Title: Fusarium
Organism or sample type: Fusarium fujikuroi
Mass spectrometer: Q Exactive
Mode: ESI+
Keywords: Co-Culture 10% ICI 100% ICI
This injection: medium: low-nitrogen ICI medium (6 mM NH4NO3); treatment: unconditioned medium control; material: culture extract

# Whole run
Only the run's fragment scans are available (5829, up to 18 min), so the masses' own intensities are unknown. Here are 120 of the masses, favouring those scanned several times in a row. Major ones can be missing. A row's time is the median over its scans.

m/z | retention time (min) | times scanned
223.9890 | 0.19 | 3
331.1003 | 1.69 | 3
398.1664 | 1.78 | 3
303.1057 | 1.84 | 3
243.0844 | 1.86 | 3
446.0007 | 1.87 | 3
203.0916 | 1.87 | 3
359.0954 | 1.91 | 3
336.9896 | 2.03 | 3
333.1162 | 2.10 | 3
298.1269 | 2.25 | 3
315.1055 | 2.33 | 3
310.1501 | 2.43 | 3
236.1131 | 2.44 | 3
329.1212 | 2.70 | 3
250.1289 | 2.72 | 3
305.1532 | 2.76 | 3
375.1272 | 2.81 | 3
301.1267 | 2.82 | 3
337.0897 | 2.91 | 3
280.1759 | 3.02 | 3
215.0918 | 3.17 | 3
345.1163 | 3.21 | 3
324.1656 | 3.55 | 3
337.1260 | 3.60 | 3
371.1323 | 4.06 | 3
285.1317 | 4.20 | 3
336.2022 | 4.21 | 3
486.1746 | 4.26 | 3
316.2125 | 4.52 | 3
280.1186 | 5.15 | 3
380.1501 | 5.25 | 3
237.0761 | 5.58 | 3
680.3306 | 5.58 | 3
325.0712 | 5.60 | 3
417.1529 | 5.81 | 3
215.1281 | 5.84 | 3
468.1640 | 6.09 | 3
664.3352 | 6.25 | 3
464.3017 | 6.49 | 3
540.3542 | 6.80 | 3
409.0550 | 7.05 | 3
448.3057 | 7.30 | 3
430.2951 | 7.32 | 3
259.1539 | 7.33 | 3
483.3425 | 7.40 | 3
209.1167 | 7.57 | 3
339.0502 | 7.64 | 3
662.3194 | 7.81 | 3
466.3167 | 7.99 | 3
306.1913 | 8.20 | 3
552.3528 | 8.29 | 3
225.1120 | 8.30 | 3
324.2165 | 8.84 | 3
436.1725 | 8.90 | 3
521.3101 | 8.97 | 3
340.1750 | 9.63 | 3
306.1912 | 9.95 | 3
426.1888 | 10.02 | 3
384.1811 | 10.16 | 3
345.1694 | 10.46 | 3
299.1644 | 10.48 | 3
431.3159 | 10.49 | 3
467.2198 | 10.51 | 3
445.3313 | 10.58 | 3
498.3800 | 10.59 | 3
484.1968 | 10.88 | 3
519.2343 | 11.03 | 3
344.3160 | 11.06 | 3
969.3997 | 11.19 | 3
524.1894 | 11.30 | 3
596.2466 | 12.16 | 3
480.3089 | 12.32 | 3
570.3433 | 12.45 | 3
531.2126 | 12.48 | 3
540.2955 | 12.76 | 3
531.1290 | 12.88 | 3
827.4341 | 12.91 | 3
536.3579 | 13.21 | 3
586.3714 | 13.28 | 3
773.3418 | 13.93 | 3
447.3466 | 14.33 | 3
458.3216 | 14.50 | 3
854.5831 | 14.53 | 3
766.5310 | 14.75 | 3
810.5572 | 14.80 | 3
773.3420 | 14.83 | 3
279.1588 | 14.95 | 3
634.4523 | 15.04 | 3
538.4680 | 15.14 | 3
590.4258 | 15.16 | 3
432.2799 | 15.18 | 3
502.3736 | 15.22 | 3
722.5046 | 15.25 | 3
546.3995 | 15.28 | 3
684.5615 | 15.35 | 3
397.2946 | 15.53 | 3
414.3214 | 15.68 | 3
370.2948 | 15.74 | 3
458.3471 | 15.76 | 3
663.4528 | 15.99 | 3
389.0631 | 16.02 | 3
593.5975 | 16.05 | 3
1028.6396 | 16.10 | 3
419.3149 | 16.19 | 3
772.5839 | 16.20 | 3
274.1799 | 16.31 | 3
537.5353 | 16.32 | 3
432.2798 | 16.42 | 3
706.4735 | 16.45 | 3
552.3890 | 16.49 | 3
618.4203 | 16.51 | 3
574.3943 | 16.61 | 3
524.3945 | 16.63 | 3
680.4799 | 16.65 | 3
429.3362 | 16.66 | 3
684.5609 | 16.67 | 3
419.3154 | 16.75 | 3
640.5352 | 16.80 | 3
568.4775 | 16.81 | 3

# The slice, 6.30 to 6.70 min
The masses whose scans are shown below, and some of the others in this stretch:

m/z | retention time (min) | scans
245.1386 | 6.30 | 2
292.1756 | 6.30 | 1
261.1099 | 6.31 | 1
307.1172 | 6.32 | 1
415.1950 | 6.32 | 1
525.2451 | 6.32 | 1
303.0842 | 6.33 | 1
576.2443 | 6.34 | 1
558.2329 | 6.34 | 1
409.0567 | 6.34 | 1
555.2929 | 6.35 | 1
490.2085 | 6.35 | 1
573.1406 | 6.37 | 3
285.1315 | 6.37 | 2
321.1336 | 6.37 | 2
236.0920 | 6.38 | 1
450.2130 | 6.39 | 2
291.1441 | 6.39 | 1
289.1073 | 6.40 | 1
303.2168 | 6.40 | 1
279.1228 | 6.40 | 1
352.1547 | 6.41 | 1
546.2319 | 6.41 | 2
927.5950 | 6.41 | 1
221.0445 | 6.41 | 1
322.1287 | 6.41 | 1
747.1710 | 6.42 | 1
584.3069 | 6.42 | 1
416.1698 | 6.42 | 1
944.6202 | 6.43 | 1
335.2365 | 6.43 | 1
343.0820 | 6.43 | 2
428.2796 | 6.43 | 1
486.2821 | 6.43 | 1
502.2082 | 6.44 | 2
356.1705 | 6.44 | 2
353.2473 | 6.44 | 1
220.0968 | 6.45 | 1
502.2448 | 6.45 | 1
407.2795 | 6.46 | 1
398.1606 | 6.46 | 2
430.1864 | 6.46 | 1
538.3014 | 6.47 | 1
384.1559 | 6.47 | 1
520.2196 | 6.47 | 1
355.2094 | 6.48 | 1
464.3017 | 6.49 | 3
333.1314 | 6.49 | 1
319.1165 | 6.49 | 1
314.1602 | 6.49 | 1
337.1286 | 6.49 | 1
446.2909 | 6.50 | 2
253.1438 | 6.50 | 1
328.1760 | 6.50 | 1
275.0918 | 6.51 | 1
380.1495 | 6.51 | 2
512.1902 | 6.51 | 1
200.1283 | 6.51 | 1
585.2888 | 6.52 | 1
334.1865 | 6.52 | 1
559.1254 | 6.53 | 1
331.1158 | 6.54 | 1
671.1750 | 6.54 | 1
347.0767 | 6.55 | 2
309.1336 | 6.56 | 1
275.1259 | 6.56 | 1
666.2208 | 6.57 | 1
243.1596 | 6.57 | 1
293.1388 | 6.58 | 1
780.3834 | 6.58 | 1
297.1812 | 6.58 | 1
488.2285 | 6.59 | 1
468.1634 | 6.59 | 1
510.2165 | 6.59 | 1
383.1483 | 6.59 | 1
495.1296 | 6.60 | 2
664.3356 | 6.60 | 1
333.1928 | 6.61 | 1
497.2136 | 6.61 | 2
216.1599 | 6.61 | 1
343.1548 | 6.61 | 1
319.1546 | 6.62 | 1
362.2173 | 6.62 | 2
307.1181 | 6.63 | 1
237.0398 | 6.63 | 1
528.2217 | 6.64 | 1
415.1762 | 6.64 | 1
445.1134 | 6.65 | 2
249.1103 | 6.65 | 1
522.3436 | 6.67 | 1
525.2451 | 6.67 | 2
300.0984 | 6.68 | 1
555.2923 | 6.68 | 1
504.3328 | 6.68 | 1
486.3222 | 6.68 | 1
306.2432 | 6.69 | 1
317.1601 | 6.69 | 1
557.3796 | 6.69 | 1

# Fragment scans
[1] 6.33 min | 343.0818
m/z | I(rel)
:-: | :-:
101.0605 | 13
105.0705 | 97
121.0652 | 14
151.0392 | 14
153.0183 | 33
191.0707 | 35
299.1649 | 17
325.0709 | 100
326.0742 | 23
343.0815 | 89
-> Precursor ion composition C18H15O7+; no structure assigned.

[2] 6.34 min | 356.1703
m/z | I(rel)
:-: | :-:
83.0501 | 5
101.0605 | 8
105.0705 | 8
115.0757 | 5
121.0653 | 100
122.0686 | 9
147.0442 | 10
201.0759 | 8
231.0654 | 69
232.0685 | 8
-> Fragments with one fitting formula: 121.0653 C8H9O+, 105.0705 C8H9+, 101.0605 C5H9O2+.

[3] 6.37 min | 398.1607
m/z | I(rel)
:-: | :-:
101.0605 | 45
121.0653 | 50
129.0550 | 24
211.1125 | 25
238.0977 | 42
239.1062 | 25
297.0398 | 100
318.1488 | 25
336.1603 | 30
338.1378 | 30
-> Tentative composition C22H24NO6+. A better scan would help confirm this. Estimated probability 0.68.

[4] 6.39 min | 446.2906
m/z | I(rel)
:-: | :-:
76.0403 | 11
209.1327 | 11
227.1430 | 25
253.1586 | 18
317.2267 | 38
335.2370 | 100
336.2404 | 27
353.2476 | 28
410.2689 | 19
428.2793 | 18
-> Ion formula C26H40NO5+; adduct and structure open. Estimated probability 0.99. Class: Steroids and steroid derivatives.

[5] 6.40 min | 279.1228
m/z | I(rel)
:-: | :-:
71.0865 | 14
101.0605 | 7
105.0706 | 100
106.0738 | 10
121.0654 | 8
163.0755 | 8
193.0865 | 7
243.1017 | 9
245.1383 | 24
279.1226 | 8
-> C15H19O5+; most likely C15H18O5 as [M+H]+. No structure assigned. Estimated probability 0.88.

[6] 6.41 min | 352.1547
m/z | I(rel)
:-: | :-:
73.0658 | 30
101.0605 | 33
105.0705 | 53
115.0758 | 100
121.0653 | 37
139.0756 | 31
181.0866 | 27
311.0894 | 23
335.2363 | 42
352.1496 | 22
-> Tentative composition C21H22NO4+. May be an in-source fragment. Estimated probability 0.59.

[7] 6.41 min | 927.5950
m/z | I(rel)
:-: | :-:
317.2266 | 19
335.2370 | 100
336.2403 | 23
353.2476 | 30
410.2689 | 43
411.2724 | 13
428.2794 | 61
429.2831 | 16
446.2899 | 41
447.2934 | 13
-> Tentative composition C52H83N2O12+. Estimated probability 0.83.

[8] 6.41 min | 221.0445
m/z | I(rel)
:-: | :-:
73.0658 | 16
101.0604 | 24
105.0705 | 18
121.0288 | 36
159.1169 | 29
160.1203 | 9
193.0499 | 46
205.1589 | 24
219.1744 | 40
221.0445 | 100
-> Mass differences fit CO to 193.0499. Fragments with one fitting formula: 101.0604 C5H9O2+.

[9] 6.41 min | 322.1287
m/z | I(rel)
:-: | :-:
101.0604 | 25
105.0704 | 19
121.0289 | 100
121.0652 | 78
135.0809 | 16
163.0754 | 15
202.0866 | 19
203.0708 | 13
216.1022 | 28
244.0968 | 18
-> Tentative composition C16H20NO6+. This ion alone may not settle the call. Estimated probability 0.74.

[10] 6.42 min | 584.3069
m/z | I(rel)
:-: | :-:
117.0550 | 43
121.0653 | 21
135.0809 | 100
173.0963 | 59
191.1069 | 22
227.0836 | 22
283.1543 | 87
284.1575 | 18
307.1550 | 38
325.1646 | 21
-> Fragments with one fitting formula: 135.0809 C9H11O+, 121.0653 C8H9O+, 117.0550 C5H9O3+. Ranked ion formulas (unconfirmed): C29H46NO11+ 0.74.

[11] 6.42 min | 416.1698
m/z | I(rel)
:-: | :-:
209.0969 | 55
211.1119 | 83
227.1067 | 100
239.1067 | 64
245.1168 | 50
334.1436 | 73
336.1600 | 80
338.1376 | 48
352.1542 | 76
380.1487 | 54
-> C22H26NO7+; most likely C22H25NO7 as [M+H]+. No structure assigned. Estimated probability 0.96. Class: Prenol lipids.
Structure candidates for C22H25NO7 [M+H]+, most likely first: CC(C=CC=C(C)C(=O)C12OC1C(O)(CCO)NC2=O)=CC(C)=CC1=CCOC1=O, p=0.50; other, p=0.50

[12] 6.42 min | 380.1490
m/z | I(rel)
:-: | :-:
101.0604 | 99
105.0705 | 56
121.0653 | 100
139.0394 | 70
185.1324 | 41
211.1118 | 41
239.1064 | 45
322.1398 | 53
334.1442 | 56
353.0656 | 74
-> Mass differences fit CH2O2 to 334.1442. Tentative composition C22H22NO5+. May be an in-source fragment. Estimated probability 0.77.

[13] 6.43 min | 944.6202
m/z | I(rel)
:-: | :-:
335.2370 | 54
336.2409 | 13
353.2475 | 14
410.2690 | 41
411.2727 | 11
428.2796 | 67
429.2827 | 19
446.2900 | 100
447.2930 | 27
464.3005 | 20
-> Tentative composition C52H86N3O12+. This ion alone may not settle the call. Estimated probability 0.75.

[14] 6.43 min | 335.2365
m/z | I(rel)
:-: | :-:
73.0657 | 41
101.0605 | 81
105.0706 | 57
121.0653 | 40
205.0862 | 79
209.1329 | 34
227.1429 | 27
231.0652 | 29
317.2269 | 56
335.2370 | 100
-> Mass differences fit H2O to 317.2269. Fragments with one fitting formula: 121.0653 C8H9O+, 105.0706 C8H9+, 101.0605 C5H9O2+, 73.0657 C4H9O+.

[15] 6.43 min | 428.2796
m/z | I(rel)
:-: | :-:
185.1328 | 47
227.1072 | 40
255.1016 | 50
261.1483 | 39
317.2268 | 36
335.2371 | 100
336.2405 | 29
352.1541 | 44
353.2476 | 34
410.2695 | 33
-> Mass differences fit H2O to 410.2695, C2H5NO2 to 353.2476. C26H38NO4+; most likely C26H41NO6 as [M+H-2H2O]+. No structure assigned. Estimated probability 0.82. Class: Steroids and steroid derivatives.

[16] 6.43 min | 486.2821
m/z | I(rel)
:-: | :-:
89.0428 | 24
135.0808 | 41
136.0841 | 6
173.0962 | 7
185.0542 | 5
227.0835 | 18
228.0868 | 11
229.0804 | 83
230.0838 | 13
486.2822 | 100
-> Tentative composition C26H41NNaO6+. This ion alone may not settle the call.

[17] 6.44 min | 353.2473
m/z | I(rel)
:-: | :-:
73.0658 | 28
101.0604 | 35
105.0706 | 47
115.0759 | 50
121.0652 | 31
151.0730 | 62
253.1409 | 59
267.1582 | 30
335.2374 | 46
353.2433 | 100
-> Mass differences fit H2O to 335.2374. Fragments with one fitting formula: 121.0652 C8H9O+, 115.0759 C6H11O2+, 105.0706 C8H9+, 101.0604 C5H9O2+, 73.0658 C4H9O+.

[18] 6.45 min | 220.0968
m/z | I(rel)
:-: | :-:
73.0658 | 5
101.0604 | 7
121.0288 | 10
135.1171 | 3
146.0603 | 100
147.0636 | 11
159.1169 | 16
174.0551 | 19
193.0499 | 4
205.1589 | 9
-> Mass differences fit C2H6O to 174.0551. Tentative composition C12H14NO3+. Estimated probability 0.75.

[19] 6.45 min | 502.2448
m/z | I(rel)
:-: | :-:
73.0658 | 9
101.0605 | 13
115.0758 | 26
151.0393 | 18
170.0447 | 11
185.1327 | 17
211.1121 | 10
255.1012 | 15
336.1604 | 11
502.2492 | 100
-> Fragments with one fitting formula: 115.0758 C6H11O2+, 101.0605 C5H9O2+.

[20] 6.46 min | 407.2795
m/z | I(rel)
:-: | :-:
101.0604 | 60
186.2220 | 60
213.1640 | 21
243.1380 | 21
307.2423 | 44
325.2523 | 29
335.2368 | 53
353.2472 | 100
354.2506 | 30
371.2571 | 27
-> Tentatively 3-alpha-7-beta-12-keto, CC(CCC(=O)O)C1CCC2C3C(O)CC4CC(O)CCC4(C)C3CC(=O)C12C or a related isomer (C24H38O5, [M+H]+). Estimated probability 0.69.
Structure candidates for C24H38O5 [M+H]+, most likely first: 3-alpha-7-beta-12-keto, CC(CCC(=O)O)C1CCC2C3C(O)CC4CC(O)CCC4(C)C3CC(=O)C12C, p=0.27; other, p=0.73

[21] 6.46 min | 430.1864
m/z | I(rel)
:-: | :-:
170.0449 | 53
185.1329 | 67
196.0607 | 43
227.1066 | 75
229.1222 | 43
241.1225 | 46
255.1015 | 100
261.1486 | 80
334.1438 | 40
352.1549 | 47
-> Probably not a sample metabolite as such: calcium adduct ion, CaC17H32N3O7+. Estimated probability 0.63.

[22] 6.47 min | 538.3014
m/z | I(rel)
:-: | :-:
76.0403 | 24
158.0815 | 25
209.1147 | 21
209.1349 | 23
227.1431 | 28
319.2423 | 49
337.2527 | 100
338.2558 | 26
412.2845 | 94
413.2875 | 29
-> Fragments with one fitting formula: 76.0403 C2H6NO2+.

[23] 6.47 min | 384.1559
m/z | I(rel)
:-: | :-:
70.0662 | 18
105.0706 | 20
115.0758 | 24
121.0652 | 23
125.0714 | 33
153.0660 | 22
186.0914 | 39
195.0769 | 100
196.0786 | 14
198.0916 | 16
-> C20H22N3O5+; most likely C20H21N3O5 as [M+H]+. No structure assigned. Estimated probability 0.77.

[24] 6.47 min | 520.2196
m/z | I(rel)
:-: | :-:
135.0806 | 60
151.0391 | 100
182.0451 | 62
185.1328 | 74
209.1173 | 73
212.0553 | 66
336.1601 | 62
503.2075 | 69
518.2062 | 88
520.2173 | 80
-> No annotation.

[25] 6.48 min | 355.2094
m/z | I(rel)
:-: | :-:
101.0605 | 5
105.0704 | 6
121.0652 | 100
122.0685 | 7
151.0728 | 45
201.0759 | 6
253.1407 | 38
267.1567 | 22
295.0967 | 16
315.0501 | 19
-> Fragments with one fitting formula: 121.0652 C8H9O+, 105.0704 C8H9+, 101.0605 C5H9O2+.

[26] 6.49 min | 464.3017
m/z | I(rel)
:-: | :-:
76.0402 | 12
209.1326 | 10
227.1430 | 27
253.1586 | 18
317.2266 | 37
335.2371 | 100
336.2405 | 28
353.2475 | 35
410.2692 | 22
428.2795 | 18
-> Tentative composition C26H42NO6+. Estimated probability 0.81. Class: Steroids and steroid derivatives.

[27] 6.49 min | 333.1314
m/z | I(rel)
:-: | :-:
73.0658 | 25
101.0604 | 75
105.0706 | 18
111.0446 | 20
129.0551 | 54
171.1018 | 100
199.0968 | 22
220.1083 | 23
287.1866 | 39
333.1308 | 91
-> Fragments with one fitting formula: 129.0551 C6H9O3+, 111.0446 C6H7O2+, 105.0706 C8H9+, 101.0604 C5H9O2+, 73.0658 C4H9O+.

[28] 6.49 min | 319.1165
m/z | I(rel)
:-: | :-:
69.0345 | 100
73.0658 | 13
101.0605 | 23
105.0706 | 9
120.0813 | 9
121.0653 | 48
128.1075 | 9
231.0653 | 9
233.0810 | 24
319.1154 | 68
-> Fragments with one fitting formula: 121.0653 C8H9O+, 120.0813 C8H10N+, 105.0706 C8H9+, 101.0605 C5H9O2+, 73.0658 C4H9O+.

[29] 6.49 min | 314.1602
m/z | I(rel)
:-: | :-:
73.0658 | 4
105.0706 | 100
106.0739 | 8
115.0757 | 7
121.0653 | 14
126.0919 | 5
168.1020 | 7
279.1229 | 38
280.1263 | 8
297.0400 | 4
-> Fragments with one fitting formula: 121.0653 C8H9O+, 115.0757 C6H11O2+, 105.0706 C8H9+. Ranked ion formulas (unconfirmed): C15H24NO6+ 0.63.

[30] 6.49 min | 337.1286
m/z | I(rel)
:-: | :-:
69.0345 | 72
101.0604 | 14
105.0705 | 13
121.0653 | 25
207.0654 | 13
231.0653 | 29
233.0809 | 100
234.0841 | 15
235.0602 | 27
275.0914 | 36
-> Fragments with one fitting formula: 121.0653 C8H9O+, 105.0705 C8H9+, 101.0604 C5H9O2+.

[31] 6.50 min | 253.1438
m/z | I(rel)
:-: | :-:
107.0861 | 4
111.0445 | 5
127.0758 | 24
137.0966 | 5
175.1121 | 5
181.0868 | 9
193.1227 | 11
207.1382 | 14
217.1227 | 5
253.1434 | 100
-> Tentative composition C14H21O4+. Estimated probability 0.82.

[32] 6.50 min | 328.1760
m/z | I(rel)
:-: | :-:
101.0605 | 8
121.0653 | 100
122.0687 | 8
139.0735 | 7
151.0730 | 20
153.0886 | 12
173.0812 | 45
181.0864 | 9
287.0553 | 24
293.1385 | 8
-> Fragments with one fitting formula: 121.0653 C8H9O+, 101.0605 C5H9O2+. Ranked ion formulas (unconfirmed): C16H26NO6+ 0.40.

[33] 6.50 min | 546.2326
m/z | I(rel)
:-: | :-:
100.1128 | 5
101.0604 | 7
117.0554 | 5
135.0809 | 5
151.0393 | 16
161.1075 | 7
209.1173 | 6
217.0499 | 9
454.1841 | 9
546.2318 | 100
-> Fragments with one fitting formula: 161.1075 C10H13N2+, 135.0809 C9H11O+, 117.0554 C5H9O3+, 101.0604 C5H9O2+, 100.1128 C6H14N+.

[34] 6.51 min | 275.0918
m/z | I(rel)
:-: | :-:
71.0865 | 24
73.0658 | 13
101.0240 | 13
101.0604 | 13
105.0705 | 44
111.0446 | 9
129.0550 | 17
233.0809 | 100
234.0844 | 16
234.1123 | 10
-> Tentative composition C15H15O5+. Estimated probability 0.84.

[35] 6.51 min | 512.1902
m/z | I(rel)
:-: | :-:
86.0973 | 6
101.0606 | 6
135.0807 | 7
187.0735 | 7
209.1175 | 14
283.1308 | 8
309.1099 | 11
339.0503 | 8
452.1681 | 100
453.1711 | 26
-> Fragments with one fitting formula: 101.0606 C5H9O2+, 86.0973 C5H12N+.

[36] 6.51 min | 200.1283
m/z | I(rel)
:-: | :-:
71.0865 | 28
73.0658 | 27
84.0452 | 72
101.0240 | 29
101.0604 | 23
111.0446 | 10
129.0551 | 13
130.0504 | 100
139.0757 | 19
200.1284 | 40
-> Mass differences fit C5H7NO3 to 71.0865. Tentative composition C10H18NO3+. The call may need more than this one scan. Estimated probability 0.63.

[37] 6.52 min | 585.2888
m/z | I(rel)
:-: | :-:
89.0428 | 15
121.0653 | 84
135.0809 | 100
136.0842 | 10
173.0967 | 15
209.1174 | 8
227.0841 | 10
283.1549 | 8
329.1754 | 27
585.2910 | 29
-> Fragments with one fitting formula: 135.0809 C9H11O+, 121.0653 C8H9O+.

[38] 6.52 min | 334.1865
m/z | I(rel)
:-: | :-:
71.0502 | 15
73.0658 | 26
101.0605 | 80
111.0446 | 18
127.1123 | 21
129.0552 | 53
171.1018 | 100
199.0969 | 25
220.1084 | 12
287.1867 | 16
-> Fragments with one fitting formula: 129.0552 C6H9O3+, 127.1123 C8H15O+, 111.0446 C6H7O2+, 101.0605 C5H9O2+, 73.0658 C4H9O+. Ranked ion formulas (unconfirmed): C15H28NO7+ 0.75.

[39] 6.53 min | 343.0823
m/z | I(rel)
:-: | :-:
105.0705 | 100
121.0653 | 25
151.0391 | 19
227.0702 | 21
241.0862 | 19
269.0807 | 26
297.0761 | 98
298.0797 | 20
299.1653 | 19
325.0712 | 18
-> Fragments with one fitting formula: 121.0653 C8H9O+, 105.0705 C8H9+. Ranked ion formulas (unconfirmed): C18H15O7+ 0.85. The first would be C18H14O7 as [M+H]+.

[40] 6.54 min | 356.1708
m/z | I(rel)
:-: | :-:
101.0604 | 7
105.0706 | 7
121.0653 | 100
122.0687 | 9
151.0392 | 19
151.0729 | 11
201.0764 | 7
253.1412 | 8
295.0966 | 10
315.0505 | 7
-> Fragments with one fitting formula: 121.0653 C8H9O+, 105.0706 C8H9+, 101.0604 C5H9O2+.

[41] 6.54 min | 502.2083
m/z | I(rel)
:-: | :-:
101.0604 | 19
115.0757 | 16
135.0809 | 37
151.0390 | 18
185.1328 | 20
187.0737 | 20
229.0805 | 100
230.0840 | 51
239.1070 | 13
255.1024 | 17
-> Fragments with one fitting formula: 135.0809 C9H11O+, 115.0757 C6H11O2+, 101.0604 C5H9O2+.

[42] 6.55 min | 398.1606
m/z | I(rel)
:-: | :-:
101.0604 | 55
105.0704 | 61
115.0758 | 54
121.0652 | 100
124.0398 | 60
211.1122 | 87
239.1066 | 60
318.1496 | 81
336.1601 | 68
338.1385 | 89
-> Tentative composition C22H24NO6+. A better scan would help confirm this. Estimated probability 0.52.

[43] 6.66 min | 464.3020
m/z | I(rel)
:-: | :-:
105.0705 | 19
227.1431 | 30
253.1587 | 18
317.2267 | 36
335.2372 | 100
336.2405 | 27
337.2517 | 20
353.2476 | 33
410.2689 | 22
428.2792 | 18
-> Tentatively 7-oxo-glycodeoxycholate, CC(CCC(=O)NCC(=O)O)C1CCC2C3C(=O)CC4CC(O)CCC4(C)C3CC(O)C12C (C26H41NO6, [M+H]+). Estimated probability 0.53.
Structure candidates for C26H41NO6 [M+H]+, most likely first: 7-oxo-glycodeoxycholate, CC(CCC(=O)NCC(=O)O)C1CCC2C3C(=O)CC4CC(O)CCC4(C)C3CC(O)C12C, p=0.53; other, p=0.47

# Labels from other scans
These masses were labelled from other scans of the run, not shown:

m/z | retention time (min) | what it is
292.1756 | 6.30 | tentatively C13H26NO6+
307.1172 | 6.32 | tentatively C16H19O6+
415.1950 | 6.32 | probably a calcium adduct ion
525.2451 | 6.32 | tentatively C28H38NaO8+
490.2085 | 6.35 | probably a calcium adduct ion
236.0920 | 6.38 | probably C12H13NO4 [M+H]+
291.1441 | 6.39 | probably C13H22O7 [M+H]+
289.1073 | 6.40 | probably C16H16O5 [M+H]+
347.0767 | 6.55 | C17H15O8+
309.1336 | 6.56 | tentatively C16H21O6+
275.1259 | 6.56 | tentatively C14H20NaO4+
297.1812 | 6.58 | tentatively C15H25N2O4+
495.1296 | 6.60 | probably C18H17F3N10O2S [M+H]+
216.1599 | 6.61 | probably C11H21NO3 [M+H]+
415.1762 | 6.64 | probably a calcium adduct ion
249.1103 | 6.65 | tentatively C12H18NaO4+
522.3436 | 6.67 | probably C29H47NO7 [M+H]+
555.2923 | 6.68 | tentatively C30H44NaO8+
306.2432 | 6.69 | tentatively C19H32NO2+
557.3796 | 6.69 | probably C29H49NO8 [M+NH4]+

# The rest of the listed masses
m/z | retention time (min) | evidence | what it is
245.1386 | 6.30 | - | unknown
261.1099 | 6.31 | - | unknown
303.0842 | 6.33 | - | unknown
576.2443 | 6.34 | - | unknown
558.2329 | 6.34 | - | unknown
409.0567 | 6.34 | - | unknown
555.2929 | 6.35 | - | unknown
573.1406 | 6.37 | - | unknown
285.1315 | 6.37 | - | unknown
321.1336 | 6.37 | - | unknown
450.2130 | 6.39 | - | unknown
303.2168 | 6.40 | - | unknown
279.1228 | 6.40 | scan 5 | probably C15H18O5 [M+H]+
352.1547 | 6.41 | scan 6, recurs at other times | tentatively C21H22NO4+ (perhaps background, or a peak's tail)
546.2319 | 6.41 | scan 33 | unknown
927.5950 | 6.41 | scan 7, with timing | probably [2M+H]+ of the molecule that gives 464.3017 (tentatively 7-oxo-glycodeoxycholate)
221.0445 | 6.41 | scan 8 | unknown
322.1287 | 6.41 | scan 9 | tentatively C16H20NO6+
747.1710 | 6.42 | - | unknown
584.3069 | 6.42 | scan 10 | unknown
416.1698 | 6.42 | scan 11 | probably C22H25NO7 [M+H]+
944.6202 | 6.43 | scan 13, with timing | probably [2M+NH4]+ of the molecule that gives 464.3017 (tentatively 7-oxo-glycodeoxycholate)
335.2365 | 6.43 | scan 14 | unknown
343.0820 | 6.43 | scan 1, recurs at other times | C18H15O7+ (perhaps background, or a peak's tail)
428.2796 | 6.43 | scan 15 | probably C26H41NO6 [M+H-2H2O]+
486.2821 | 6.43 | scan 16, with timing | probably [M+Na]+ of the molecule that gives 464.3017 (tentatively 7-oxo-glycodeoxycholate)
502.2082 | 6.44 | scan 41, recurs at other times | unknown (perhaps background, or a peak's tail)
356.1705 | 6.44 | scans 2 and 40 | unknown
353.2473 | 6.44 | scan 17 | unknown
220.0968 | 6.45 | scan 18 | tentatively C12H14NO3+
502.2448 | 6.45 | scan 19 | unknown
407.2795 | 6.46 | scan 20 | tentatively 3-alpha-7-beta-12-keto or an isomer, C24H38O5 [M+H]+
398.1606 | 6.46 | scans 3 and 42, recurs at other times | tentatively C22H24NO6+ (perhaps background, or a peak's tail)
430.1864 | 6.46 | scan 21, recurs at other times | probably a calcium adduct ion (perhaps background, or a peak's tail)
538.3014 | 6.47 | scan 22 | unknown
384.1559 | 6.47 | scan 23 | probably C20H21N3O5 [M+H]+
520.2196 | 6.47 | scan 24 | unknown
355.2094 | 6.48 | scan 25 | unknown
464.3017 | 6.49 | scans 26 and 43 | tentatively 7-oxo-glycodeoxycholate, C26H41NO6 [M+H]+
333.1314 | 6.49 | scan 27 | unknown
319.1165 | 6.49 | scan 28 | unknown
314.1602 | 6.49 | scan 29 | unknown
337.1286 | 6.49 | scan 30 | unknown
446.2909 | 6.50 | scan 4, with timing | probably [M+H-H2O]+ of the molecule that gives 464.3017 (tentatively 7-oxo-glycodeoxycholate)
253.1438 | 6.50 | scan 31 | tentatively C14H21O4+
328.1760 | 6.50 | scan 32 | unknown
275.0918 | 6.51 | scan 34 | tentatively C15H15O5+
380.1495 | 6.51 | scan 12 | tentatively C22H22NO5+
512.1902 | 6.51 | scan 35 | unknown
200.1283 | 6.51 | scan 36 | tentatively C10H18NO3+
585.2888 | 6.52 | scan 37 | unknown
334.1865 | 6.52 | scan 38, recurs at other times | unknown (perhaps background, or a peak's tail)
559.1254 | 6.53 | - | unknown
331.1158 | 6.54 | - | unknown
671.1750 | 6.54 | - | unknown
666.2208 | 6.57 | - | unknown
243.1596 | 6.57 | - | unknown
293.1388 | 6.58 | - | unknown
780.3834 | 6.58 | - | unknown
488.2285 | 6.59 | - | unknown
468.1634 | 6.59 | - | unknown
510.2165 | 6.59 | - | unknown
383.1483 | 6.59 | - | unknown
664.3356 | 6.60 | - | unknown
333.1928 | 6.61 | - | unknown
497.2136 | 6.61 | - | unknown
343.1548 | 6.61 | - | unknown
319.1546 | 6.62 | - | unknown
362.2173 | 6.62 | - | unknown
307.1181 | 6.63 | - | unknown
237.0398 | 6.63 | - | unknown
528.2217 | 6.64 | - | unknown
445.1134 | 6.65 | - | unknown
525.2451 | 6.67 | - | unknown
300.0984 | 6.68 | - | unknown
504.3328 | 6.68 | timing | probably [M+H-H2O]+ of the molecule that gives 522.3436 (C29H47NO7)
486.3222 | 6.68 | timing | probably [M+H-2H2O]+ of the molecule that gives 522.3436 (C29H47NO7)
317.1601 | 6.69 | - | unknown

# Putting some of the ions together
- At 6.49 min, 5 masses probably come from one molecule, tentatively 7-oxo-glycodeoxycholate (C26H41NO6): 464.3017 [M+H]+, 486.2821 [M+Na]+, 446.2909 [M+H-H2O]+, 927.5950 [2M+H]+ and 944.6202 [2M+NH4]+.
- At 6.67 min, 3 masses probably come from one molecule, C29H47NO7: 522.3436 [M+H]+, 504.3328 [M+H-H2O]+ and 486.3222 [M+H-2H2O]+.